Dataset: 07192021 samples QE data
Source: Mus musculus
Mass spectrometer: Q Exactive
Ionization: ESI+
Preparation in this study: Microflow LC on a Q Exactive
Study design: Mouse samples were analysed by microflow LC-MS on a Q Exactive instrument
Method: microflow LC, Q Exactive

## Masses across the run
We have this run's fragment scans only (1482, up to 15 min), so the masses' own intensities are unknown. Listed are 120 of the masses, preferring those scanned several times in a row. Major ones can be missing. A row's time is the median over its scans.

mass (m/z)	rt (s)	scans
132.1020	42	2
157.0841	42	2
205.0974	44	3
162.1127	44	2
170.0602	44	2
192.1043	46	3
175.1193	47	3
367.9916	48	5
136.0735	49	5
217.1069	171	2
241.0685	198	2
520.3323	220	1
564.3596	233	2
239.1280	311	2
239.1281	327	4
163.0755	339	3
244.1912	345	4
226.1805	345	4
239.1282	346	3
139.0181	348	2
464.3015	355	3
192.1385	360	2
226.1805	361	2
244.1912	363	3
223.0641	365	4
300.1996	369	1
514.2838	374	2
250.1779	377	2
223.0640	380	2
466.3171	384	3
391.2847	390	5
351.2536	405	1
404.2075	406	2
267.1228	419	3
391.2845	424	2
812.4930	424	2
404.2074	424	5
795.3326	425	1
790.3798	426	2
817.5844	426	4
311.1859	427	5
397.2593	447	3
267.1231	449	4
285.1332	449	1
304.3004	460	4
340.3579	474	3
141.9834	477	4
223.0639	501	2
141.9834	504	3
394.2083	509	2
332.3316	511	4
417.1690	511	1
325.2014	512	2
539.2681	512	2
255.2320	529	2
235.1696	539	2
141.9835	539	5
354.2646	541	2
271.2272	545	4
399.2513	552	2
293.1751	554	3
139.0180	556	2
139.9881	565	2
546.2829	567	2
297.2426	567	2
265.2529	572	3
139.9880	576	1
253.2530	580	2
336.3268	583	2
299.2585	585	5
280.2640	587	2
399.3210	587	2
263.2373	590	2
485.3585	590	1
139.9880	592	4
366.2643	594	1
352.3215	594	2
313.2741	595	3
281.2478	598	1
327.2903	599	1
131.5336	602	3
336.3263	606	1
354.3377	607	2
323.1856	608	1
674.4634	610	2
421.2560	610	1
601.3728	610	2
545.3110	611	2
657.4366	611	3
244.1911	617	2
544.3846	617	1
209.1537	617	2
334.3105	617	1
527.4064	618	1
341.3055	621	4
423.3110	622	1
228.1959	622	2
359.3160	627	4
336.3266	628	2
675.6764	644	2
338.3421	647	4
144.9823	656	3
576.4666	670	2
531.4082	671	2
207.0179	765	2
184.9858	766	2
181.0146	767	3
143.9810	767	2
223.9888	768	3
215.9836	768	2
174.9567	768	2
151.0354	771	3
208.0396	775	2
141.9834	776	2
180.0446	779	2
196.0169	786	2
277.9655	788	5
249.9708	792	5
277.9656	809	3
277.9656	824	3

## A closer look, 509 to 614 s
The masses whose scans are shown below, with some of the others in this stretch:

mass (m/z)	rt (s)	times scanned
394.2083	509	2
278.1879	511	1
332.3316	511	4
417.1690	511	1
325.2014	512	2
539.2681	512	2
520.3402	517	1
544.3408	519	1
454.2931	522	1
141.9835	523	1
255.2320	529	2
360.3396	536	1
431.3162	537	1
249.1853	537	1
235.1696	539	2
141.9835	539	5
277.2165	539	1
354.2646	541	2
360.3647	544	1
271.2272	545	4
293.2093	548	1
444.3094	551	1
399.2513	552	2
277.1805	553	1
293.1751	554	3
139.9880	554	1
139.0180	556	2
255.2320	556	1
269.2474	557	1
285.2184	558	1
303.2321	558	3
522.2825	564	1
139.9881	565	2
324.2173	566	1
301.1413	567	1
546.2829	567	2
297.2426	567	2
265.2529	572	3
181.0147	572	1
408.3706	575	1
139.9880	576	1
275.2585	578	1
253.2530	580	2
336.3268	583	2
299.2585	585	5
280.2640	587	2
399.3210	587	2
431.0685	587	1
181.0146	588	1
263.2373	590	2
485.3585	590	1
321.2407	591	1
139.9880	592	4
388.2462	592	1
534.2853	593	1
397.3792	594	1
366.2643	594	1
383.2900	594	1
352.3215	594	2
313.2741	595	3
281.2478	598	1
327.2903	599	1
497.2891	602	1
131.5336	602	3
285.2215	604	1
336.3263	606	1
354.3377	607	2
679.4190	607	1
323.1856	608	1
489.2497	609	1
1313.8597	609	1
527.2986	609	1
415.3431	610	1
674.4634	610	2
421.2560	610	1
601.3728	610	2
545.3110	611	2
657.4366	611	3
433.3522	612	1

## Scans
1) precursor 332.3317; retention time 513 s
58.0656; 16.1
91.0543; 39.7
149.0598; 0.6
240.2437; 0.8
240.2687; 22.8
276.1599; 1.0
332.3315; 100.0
The ion is C23H42N+.
Peak assignments: 58.0656 C3H8N+; 91.0543 C7H7+; 240.2687 C16H34N+ (C7H8 lost); 332.3315 C23H42N+ precursor

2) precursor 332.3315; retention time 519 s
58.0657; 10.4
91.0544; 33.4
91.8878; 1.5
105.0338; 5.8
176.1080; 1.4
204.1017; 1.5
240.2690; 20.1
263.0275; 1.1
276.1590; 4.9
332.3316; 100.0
Benzyl-dimethyl-tetradecylammonium, CCCCCCCCCCCCCC[N+](C)(C)Cc1ccccc1 or a close isomer (C23H42N, [M]+).
Peak assignments: 58.0657 C3H8N+; 91.0544 C7H7+; 240.2690 C16H34N+ (C7H8 lost); 332.3316 C23H42N+ precursor

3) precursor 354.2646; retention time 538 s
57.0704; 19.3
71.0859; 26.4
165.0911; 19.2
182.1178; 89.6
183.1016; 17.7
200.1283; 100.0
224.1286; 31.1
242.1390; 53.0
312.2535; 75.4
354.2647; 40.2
The ion is C20H36NO4+.
Peak assignments: 57.0704 C4H9+; 71.0859 C5H11+; 165.0911 C10H13O2+; 182.1178 C10H16NO2+; 183.1016 C10H15O3+; 200.1283 C10H18NO3+; 224.1286 C12H18NO3+; 242.1390 C12H20NO4+; 312.2535 C18H34NO3+ (C2H2O lost); 354.2647 C20H36NO4+ precursor

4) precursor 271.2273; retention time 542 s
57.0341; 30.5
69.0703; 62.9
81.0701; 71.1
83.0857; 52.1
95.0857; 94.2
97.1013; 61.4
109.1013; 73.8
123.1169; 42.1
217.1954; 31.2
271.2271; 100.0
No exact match. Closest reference: FA 16:1 ([M+H]+ 255.2319), shifted by +15.9949 (+O). So [M+H]+ of C16H30O3. Most simply an extra oxygen (hydroxylated or oxidized form), position undetermined. The scaffold is a hypothesis.
Peak assignments: 57.0341 C3H5O+; 69.0703 C5H9+; 81.0701 C6H9+; 83.0857 C6H11+; 95.0857 C7H11+; 97.1013 C7H13+; 109.1013 C8H13+; 123.1169 C9H15+; 271.2271 C16H31O3+ precursor

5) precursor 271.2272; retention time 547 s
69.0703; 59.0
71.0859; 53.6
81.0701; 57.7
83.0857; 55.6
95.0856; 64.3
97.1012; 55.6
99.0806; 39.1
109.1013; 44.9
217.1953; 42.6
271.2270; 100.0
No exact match. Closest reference: FA 16:1 ([M+H]+ 255.2319), shifted by +15.9949 (+O). So [M+H]+ of C16H30O3. Likely change: an extra oxygen (hydroxylated or oxidized form). The formula is firmer than the structure.
Peak assignments: 69.0703 C5H9+; 71.0859 C5H11+; 81.0701 C6H9+; 83.0857 C6H11+; 95.0856 C7H11+; 97.1012 C7H13+; 99.0806 C6H11O+; 109.1013 C8H13+; 271.2270 C16H31O3+ precursor

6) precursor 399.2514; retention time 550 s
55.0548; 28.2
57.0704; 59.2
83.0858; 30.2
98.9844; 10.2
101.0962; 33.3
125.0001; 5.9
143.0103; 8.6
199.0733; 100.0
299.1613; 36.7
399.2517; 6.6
C18H39O7P, seen as [M+H]+; assigned to Tri(butoxyethyl)phosphate, CCCCOCCOP(=O)(OCCOCCCC)OCCOCCCC.
Peak assignments: 55.0548 C4H7+; 57.0704 C4H9+; 83.0858 C6H11+; 98.9844 H4O4P+; 101.0962 C6H13O+; 125.0001 C2H6O4P+; 143.0103 C2H8O5P+; 199.0733 C6H16O5P+; 299.1613 C12H28O6P+; 399.2517 C18H40O7P+ precursor
Chance of each structure for C18H39O7P [M+H]+: Tri(butoxyethyl)phosphate, CCCCOCCOP(=O)(OCCOCCCC)OCCOCCCC 0.97; not listed 0.03

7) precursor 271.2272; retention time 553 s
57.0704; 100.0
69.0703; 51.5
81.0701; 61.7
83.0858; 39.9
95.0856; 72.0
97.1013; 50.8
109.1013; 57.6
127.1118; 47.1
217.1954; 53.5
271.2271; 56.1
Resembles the [M+H]+ spectrum of FA 18:2;O (m/z 297.2424); the precursor differs by -C2H2. Likely C16H30O3, observed as [M+H]+. Most simply C2H2 fewer, position undetermined. The scaffold is a hypothesis.
Peak assignments: 57.0704 C4H9+; 69.0703 C5H9+; 81.0701 C6H9+; 83.0858 C6H11+; 95.0856 C7H11+; 97.1013 C7H13+; 109.1013 C8H13+; 127.1118 C8H15O+; 217.1954 C16H25+ (3 H2O lost); 271.2271 C16H31O3+ precursor

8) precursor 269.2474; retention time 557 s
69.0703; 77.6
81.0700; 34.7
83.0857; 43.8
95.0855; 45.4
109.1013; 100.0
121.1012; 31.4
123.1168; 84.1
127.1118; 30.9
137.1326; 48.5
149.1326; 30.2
C17H33O2+; most likely C17H32O2 as [M+H]+. No structure assigned.
Peak assignments: 69.0703 C5H9+; 81.0700 C6H9+; 83.0857 C6H11+; 95.0855 C7H11+; 109.1013 C8H13+; 121.1012 C9H13+; 123.1168 C9H15+; 127.1118 C8H15O+; 137.1326 C10H17+
Chance of each structure for C17H32O2 [M+H]+: CC(O)CC1C(C)(O)CCC2C(C)(C)CCCC21C 0.16; not listed 0.84

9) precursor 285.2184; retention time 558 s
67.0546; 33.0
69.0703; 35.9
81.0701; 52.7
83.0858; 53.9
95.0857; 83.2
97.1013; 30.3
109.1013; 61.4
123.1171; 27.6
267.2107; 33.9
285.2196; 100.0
Ion formula probably C18H30NaO+. This ion alone may not settle the call.
Peak assignments: 67.0546 C5H7+; 69.0703 C5H9+; 81.0701 C6H9+; 83.0858 C6H11+; 95.0857 C7H11+; 97.1013 C7H13+; 109.1013 C8H13+; 123.1171 C9H15+; 285.2196 C18H30NaO+ precursor

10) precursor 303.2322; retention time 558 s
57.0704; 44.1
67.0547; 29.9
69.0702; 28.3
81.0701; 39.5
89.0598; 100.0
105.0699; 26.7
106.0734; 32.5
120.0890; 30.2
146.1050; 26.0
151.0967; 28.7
The ion is C20H31O2+.
Peak assignments: 57.0704 C4H9+; 67.0547 C5H7+; 69.0702 C5H9+; 81.0701 C6H9+; 105.0699 C8H9+

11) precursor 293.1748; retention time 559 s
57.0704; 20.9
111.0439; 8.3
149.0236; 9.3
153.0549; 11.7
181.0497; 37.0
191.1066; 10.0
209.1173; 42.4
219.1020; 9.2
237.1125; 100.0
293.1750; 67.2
C17H25O4+; most likely C17H24O4 as [M+H]+. No structure assigned.
Peak assignments: 57.0704 C4H9+; 111.0439 C6H7O2+; 149.0236 C8H5O3+; 153.0549 C8H9O3+; 181.0497 C9H9O4+; 191.1066 C12H15O2+; 209.1173 C12H17O3+ (C5H8O lost); 219.1020 C13H15O3+ (C4H10O lost); 237.1125 C13H17O4+ (C4H8 lost); 293.1750 C17H25O4+ precursor

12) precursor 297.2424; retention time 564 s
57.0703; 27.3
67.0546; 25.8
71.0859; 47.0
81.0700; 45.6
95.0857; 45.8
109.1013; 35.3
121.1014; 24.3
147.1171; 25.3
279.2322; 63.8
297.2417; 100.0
The ion is C18H33O3+.
Peak assignments: 57.0703 C4H9+; 67.0546 C5H7+; 71.0859 C5H11+; 81.0700 C6H9+; 95.0857 C7H11+; 109.1013 C8H13+; 121.1014 C9H13+; 147.1171 C11H15+; 279.2322 C18H31O2+ (H2O lost); 297.2417 C18H33O3+ precursor

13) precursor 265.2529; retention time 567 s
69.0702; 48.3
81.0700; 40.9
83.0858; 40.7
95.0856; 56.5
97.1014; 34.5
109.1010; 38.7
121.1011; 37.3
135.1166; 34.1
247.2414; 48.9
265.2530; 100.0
C18H33O+; most likely C18H34O2 as [M+H-H2O]+. No structure assigned.
Peak assignments: 69.0702 C5H9+; 81.0700 C6H9+; 83.0858 C6H11+; 95.0856 C7H11+; 97.1014 C7H13+; 109.1010 C8H13+; 121.1011 C9H13+; 135.1166 C10H15+; 247.2414 C18H31+ (H2O lost); 265.2530 C18H33O+ precursor

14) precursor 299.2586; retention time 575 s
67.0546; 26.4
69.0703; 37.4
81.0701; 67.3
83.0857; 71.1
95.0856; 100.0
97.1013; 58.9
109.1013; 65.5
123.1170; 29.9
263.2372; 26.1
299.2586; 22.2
The ion is C18H35O3+.
Peak assignments: 67.0546 C5H7+; 69.0703 C5H9+; 81.0701 C6H9+; 83.0857 C6H11+; 95.0856 C7H11+; 97.1013 C7H13+; 109.1013 C8H13+; 123.1170 C9H15+; 263.2372 C18H31O+ (2 H2O lost); 299.2586 C18H35O3+ precursor

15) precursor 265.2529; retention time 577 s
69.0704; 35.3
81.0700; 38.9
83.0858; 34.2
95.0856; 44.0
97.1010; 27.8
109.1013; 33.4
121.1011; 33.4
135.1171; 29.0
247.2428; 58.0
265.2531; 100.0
The ion is C18H33O+.
Peak assignments: 69.0704 C5H9+; 81.0700 C6H9+; 83.0858 C6H11+; 95.0856 C7H11+; 97.1010 C7H13+; 109.1013 C8H13+; 121.1011 C9H13+; 135.1171 C10H15+; 247.2428 C18H31+ (H2O lost); 265.2531 C18H33O+ precursor

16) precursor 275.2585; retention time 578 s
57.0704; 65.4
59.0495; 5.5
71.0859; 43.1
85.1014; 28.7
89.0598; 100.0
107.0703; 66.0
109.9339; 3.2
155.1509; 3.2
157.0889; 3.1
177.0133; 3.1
Likely 2-(2-dodecoxyethoxy)ethanol, CCCCCCCCCCCCOCCOCCO or a close isomer (C16H34O3, [M+H]+). Class: Organooxygen compounds.
Peak assignments: 57.0704 C4H9+; 59.0495 C3H7O+; 71.0859 C5H11+; 85.1014 C6H13+; 107.0703 C4H11O3+

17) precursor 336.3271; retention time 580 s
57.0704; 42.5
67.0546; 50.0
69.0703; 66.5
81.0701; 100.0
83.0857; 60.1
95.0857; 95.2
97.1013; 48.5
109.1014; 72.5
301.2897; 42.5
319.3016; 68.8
The ion is C22H42NO+.
Peak assignments: 57.0704 C4H9+; 67.0546 C5H7+; 69.0703 C5H9+; 81.0701 C6H9+; 83.0857 C6H11+; 95.0857 C7H11+; 97.1013 C7H13+; 109.1014 C8H13+; 301.2897 C22H37+ (H2O + NH3 lost)

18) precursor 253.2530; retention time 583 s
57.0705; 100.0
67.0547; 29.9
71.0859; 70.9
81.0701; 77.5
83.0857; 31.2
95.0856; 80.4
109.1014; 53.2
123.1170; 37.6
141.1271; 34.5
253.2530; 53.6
The ion is C17H33O+. Class: Fatty Acyls.
Peak assignments: 57.0705 C4H9+; 67.0547 C5H7+; 71.0859 C5H11+; 81.0701 C6H9+; 83.0857 C6H11+; 95.0856 C7H11+; 109.1014 C8H13+; 123.1170 C9H15+; 141.1271 C9H17O+; 253.2530 C17H33O+ precursor

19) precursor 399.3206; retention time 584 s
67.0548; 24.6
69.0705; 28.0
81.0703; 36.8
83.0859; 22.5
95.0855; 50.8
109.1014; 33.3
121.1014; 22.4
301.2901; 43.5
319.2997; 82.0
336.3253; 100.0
Not annotated.

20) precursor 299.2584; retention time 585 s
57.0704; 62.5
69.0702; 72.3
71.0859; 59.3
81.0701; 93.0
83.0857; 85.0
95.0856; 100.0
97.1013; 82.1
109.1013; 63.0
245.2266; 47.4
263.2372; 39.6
The ion is C18H35O3+.
Peak assignments: 57.0704 C4H9+; 69.0702 C5H9+; 71.0859 C5H11+; 81.0701 C6H9+; 83.0857 C6H11+; 95.0856 C7H11+; 97.1013 C7H13+; 109.1013 C8H13+; 245.2266 C18H29+ (3 H2O lost); 263.2372 C18H31O+ (2 H2O lost)

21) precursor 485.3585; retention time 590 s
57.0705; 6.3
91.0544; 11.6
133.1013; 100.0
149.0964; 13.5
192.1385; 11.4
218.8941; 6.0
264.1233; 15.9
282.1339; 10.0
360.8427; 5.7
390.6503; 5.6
Candidate ion formulas, none certain: C26H49N2O6+ 0.11.

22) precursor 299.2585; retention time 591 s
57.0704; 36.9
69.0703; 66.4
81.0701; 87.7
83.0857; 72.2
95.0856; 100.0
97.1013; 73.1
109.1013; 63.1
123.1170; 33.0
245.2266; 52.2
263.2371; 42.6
The ion is C18H35O3+.
Peak assignments: 57.0704 C4H9+; 69.0703 C5H9+; 81.0701 C6H9+; 83.0857 C6H11+; 95.0856 C7H11+; 97.1013 C7H13+; 109.1013 C8H13+; 123.1170 C9H15+; 245.2266 C18H29+ (3 H2O lost); 263.2371 C18H31O+ (2 H2O lost)

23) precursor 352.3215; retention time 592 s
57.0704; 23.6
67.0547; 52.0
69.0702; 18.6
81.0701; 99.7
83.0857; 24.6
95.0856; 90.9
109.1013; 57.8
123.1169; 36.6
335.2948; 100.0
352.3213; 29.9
The ion is C22H42NO2+.
Peak assignments: 57.0704 C4H9+; 67.0547 C5H7+; 69.0702 C5H9+; 81.0701 C6H9+; 83.0857 C6H11+; 95.0856 C7H11+; 109.1013 C8H13+; 123.1169 C9H15+; 335.2948 C22H39O2+ (NH3 lost); 352.3213 C22H42NO2+ precursor

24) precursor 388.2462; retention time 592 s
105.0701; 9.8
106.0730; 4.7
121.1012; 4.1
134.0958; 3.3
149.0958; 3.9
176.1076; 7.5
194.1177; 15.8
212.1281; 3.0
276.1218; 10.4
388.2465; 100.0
Ion formula probably C21H35NNaO4+.
Peak assignments: 105.0701 C8H9+; 121.1012 C9H13+; 134.0958 C9H12N+; 149.0958 C10H13O+; 176.1076 C11H14NO+; 194.1177 C11H16NO2+; 212.1281 C11H18NO3+; 276.1218 C13H19NNaO4+; 388.2465 C21H35NNaO4+ precursor

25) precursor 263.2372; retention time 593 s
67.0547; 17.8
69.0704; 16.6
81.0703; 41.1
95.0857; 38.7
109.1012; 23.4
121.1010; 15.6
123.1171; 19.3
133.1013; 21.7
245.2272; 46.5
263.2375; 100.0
The ion is C18H31O+.
Peak assignments: 67.0547 C5H7+; 69.0704 C5H9+; 81.0703 C6H9+; 95.0857 C7H11+; 109.1012 C8H13+; 121.1010 C9H13+; 123.1171 C9H15+; 133.1013 C10H13+; 245.2272 C18H29+ (H2O lost); 263.2375 C18H31O+ precursor

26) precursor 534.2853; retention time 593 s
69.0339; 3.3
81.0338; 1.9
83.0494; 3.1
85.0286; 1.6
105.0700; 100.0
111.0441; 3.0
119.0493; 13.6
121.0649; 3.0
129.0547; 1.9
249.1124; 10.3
Candidate ion formulas, none certain: C32H40NO6+ 0.84. Under C32H40NO6+: assigned ions: 249.1124 C14H17O4+, 119.0493 C8H7O+, 105.0700 C8H9+.

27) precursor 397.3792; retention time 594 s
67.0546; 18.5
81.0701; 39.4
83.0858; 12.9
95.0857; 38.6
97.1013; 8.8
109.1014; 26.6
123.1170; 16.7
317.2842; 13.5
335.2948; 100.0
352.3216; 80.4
Ion formula probably C24H49N2O2+. This ion alone may not settle the call.
Peak assignments: 67.0546 C5H7+; 81.0701 C6H9+; 83.0858 C6H11+; 95.0857 C7H11+; 97.1013 C7H13+; 109.1014 C8H13+; 123.1170 C9H15+; 352.3216 C22H42NO2+ (C2H7N lost)

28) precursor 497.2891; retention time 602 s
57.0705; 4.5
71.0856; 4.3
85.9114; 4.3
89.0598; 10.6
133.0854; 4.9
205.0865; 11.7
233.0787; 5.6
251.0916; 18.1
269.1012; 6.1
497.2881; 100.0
Ion formula probably C28H42NaO6+. This ion alone may not settle the call.
Peak assignments: 57.0705 C4H9+; 71.0856 C5H11+; 205.0865 C12H13O3+; 233.0787 C11H14NaO4+; 251.0916 C13H15O5+; 497.2881 C28H42NaO6+ precursor

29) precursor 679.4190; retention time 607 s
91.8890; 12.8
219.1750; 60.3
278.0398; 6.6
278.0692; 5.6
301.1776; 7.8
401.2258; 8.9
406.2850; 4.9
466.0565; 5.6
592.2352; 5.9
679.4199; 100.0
Ion formula probably C39H60NaO8+. This scan alone may not settle the call.
Peak assignments: 219.1750 C15H23O+; 278.0398 C11H11NaO7+•; 301.1776 C17H26NaO3+; 679.4199 C39H60NaO8+ precursor
Chance of each structure for C39H60O8 [M+Na]+: CC(C)(C)c1cc(CCC(=O)OCC(CO)(CO)COC(=O)CCc2cc(C(C)(C)C)c(O)c(C(C)(C)C)c2)cc(C(C)(C)C)c1O 0.24; not listed 0.76

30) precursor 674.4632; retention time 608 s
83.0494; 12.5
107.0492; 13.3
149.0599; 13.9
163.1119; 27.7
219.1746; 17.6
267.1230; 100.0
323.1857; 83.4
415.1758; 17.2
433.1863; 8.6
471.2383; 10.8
[M+NH4]+ of C39H60O8, probably CC(C)(C)c1cc(CCC(=O)OCC(CO)(CO)COC(=O)CCc2cc(C(C)(C)C)c(O)c(C(C)(C)C)c2)cc(C(C)(C)C)c1O.
Peak assignments: 83.0494 C5H7O+; 107.0492 C7H7O+ hydroxybenzyl; 149.0599 C9H9O2+; 163.1119 C11H15O+; 219.1746 C15H23O+; 267.1230 C14H19O5+; 323.1857 C18H27O5+; 433.1863 C23H29O8+
Chance of each structure for C39H60O8 [M+NH4]+: CC(C)(C)c1cc(CCC(=O)OCC(CO)(CO)COC(=O)CCc2cc(C(C)(C)C)c(O)c(C(C)(C)C)c2)cc(C(C)(C)C)c1O 0.77; not listed 0.23

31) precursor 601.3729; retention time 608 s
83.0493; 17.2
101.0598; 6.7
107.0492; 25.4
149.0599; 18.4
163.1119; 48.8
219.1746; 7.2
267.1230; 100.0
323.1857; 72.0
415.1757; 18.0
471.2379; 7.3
Ion formula probably C35H53O8+.
Peak assignments: 83.0493 C5H7O+; 101.0598 C5H9O2+; 107.0492 C7H7O+; 149.0599 C9H9O2+; 163.1119 C11H15O+; 219.1746 C15H23O+; 267.1230 C14H19O5+; 323.1857 C18H27O5+; 415.1757 C23H27O7+; 471.2379 C27H35O7+
Chance of each structure for C35H52O8 [M+H]+: CC(C)(C)c1cc(CCC(=O)OCC(CO)(CO)COC(=O)CCc2cc(C(C)(C)C)c(O)c(C(C)(C)C)c2)ccc1O (in silico) 0.16; not listed 0.84

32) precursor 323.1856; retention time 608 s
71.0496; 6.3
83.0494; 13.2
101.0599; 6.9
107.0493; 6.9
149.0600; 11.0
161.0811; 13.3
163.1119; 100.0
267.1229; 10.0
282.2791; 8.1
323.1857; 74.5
Ion formula probably C18H27O5+. This spectrum alone may not be enough to confirm it.
Peak assignments: 71.0496 C4H7O+; 83.0494 C5H7O+; 101.0599 C5H9O2+; 107.0493 C7H7O+; 149.0600 C9H9O2+; 161.0811 C7H13O4+; 163.1119 C11H15O+; 267.1229 C14H19O5+ (C4H8 lost); 323.1857 C18H27O5+ precursor

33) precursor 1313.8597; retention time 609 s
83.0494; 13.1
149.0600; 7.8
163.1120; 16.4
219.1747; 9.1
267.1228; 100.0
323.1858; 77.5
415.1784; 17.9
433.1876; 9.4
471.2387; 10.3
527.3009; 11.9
No annotation.

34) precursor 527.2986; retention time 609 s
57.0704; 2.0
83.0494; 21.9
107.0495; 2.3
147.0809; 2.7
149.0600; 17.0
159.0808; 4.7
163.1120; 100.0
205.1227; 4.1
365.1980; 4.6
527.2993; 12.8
Not annotated.

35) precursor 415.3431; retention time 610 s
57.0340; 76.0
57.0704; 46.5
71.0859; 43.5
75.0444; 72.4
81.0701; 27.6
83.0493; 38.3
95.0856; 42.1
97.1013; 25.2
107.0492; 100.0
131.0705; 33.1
C24H47O5+; most likely C24H46O5 as [M+H]+. No structure assigned.
Peak assignments: 57.0340 C3H5O+; 57.0704 C4H9+; 71.0859 C5H11+; 75.0444 C3H7O2+; 81.0701 C6H9+; 83.0493 C5H7O+; 95.0856 C7H11+; 97.1013 C7H13+; 107.0492 C7H7O+; 131.0705 C6H11O3+
Chance of each structure for C24H48O6 [M+H-H2O]+: 3-(2,3-Dihydroxypropoxy)-2-hydroxypropyl stearate, CCCCCCCCCCCCCCCCCC(=O)OCC(O)COCC(O)CO 0.11; [2-(2,3-dihydroxypropoxy)-3-hydroxypropyl] octadecanoate, CCCCCCCCCCCCCCCCCC(=O)OCC(CO)OCC(O)CO 0.03; not listed 0.86

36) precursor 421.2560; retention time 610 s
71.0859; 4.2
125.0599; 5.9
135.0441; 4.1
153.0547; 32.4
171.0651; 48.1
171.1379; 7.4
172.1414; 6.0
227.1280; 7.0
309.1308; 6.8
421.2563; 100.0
C22H38NaO6+; most likely C22H38O6 as [M+Na]+. No structure assigned.
Peak assignments: 71.0859 C5H11+; 125.0599 C7H9O2+; 135.0441 C8H7O2+; 153.0547 C8H9O3+; 171.0651 C8H11O4+; 171.1379 C10H19O2+; 227.1280 C12H19O4+; 309.1308 C14H22NaO6+; 421.2563 C22H38NaO6+ precursor

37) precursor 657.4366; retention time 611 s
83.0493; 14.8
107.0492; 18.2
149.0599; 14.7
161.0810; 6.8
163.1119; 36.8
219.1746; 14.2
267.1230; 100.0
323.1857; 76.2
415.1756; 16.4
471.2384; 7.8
Comes out with scan 30, and together they fit one molecule, C39H60O8, as [M+NH4]+ there and [M+H]+ here. Tentatively CC(C)(C)c1cc(CCC(=O)OCC(CO)(CO)COC(=O)CCc2cc(C(C)(C)C)c(O)c(C(C)(C)C)c2)cc(C(C)(C)C)c1O (C39H60O8, [M+H]+).
Peak assignments: 83.0493 C5H7O+; 107.0492 C7H7O+; 149.0599 C9H9O2+; 161.0810 C7H13O4+; 163.1119 C11H15O+; 219.1746 C15H23O+; 267.1230 C14H19O5+; 323.1857 C18H27O5+; 415.1756 C23H27O7+; 471.2384 C27H35O7+
Chance of each structure for C39H60O8 [M+H]+: CC(C)(C)c1cc(CCC(=O)OCC(CO)(CO)COC(=O)CCc2cc(C(C)(C)C)c(O)c(C(C)(C)C)c2)cc(C(C)(C)C)c1O 0.62; CC(C)(C)c1cc(CCC(=O)OCC(C)(COC(=O)CCc2cc(C(C)(C)C)c(O)c(C(C)(C)C)c2)C(O)O)cc(C(C)(C)C)c1O 0.07; not listed 0.31

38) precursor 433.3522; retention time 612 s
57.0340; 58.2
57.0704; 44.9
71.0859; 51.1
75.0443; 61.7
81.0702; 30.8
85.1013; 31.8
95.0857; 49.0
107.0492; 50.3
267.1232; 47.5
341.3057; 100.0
[M+H]+ of C24H48O6; a weak lead is 3-(2,3-Dihydroxypropoxy)-2-hydroxypropyl stearate, CCCCCCCCCCCCCCCCCC(=O)OCC(O)COCC(O)CO or something close to it. Class: Glycerolipids.
Peak assignments: 57.0340 C3H5O+; 57.0704 C4H9+; 71.0859 C5H11+; 75.0443 C3H7O2+; 81.0702 C6H9+; 85.1013 C6H13+; 95.0857 C7H11+; 107.0492 C7H7O+; 341.3057 C21H41O3+ (C3H8O3 lost)

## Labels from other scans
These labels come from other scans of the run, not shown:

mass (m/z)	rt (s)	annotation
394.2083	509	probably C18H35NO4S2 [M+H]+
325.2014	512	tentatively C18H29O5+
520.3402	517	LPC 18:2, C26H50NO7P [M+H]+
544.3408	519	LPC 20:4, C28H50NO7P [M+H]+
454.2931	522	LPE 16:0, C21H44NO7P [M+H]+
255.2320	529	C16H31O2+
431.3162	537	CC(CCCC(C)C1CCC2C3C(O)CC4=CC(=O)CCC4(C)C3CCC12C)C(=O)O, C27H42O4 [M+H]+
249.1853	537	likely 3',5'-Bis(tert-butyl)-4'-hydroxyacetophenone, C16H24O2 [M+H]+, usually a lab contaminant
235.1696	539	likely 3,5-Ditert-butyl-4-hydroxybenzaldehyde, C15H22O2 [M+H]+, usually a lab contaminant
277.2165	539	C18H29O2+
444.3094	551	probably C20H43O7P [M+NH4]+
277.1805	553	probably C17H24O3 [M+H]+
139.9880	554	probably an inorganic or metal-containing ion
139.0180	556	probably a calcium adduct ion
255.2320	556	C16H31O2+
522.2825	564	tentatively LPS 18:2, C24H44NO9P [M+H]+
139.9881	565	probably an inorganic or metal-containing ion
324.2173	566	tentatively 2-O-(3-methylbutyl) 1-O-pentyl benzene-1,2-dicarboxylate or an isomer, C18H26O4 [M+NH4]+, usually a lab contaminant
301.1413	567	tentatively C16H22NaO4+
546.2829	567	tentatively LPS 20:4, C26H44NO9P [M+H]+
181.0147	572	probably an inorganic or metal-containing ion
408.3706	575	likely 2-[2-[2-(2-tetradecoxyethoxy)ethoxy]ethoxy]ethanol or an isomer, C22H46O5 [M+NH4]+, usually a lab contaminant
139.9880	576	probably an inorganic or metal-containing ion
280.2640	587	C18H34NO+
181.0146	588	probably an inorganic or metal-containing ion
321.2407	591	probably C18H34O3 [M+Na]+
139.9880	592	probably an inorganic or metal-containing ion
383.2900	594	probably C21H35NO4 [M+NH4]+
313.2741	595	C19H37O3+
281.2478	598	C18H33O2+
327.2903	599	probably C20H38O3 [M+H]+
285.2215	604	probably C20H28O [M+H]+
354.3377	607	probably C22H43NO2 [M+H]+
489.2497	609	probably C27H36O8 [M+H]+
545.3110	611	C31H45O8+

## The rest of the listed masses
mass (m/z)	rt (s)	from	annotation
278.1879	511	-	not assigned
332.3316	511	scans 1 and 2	Benzyl-dimethyl-tetradecylammonium or an isomer, C23H42N [M]+, usually a lab contaminant
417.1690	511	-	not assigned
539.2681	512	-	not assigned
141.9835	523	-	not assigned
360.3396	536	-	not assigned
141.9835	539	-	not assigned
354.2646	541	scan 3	C20H36NO4+
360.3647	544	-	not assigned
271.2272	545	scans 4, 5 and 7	probably C16H30O3 [M+H]+
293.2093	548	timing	probably [M+Na]+ of the molecule that gives 271.2272 (C16H30O3)
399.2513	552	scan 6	Tri(butoxyethyl)phosphate, C18H39O7P [M+H]+, usually a lab contaminant
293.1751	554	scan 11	probably C17H24O4 [M+H]+
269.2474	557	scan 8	probably C17H32O2 [M+H]+
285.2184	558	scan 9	tentatively C18H30NaO+
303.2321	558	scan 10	C20H31O2+
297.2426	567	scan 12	C18H33O3+
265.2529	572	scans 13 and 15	probably C18H34O2 [M+H-H2O]+
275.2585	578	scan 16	likely 2-(2-dodecoxyethoxy)ethanol or an isomer, C16H34O3 [M+H]+, usually a lab contaminant
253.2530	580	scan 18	C17H33O+
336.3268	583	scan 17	C22H42NO+
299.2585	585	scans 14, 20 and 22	C18H35O3+
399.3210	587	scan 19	not assigned
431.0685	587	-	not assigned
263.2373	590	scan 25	C18H31O+
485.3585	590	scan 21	not assigned
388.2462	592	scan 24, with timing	probably [M+Na]+ of the molecule that gives 383.2900 (C21H35NO4)
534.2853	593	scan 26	not assigned
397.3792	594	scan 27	tentatively C24H49N2O2+
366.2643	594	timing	probably [M+H]+ of the molecule that gives 383.2900 (C21H35NO4)
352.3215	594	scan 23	C22H42NO2+
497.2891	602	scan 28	tentatively C28H42NaO6+
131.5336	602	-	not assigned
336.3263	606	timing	probably [M+H-H2O]+ of the molecule that gives 354.3377 (C22H43NO2)
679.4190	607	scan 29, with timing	probably [M+Na]+ of the molecule that gives 674.4634 (C39H60O8), usually a lab contaminant
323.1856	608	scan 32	tentatively C18H27O5+
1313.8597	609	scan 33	not assigned
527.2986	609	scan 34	not assigned
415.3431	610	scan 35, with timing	probably [M+H-H2O]+ of the molecule that gives 433.3522 (C24H48O6), usually a lab contaminant
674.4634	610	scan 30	likely CC(C)(C)c1cc(CCC(=O)OCC(CO)(CO)COC(=O)CCc2cc(C(C)(C)C)c(O)c(C(C)(C)C)c2)cc(C(C)(C)C)c1O, C39H60O8 [M+NH4]+, usually a lab contaminant
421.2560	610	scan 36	probably C22H38O6 [M+Na]+
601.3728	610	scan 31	tentatively C35H53O8+
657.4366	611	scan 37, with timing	probably [M+H]+ of the molecule that gives 674.4634 (C39H60O8), usually a lab contaminant
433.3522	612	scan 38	tentatively 3-(2,3-Dihydroxypropoxy)-2-hydroxypropyl stearate or an isomer, C24H48O6 [M+H]+, usually a lab contaminant

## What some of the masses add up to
- At 545 s, 2 masses probably come from one molecule, C16H30O3: 271.2272 [M+H]+ and 293.2093 [M+Na]+.
- At 594 s, 3 masses probably come from one molecule, C21H35NO4: 383.2900 [M+NH4]+, 366.2643 [M+H]+ and 388.2462 [M+Na]+.
- At 607 s, 2 masses probably come from one molecule, C22H43NO2: 354.3377 [M+H]+ and 336.3263 [M+H-H2O]+.
- At 610 s, 3 masses probably come from one molecule, likely CC(C)(C)c1cc(CCC(=O)OCC(CO)(CO)COC(=O)CCc2cc(C(C)(C)C)c(O)c(C(C)(C)C)c2)cc(C(C)(C)C)c1O (C39H60O8), usually a lab contaminant: 674.4634 [M+NH4]+, 657.4366 [M+H]+ and 679.4190 [M+Na]+.
- At 612 s, 2 masses probably come from one molecule, tentatively 3-(2,3-Dihydroxypropoxy)-2-hydroxypropyl stearate or an isomer (C24H48O6), usually a lab contaminant: 433.3522 [M+H]+ and 415.3431 [M+H-H2O]+.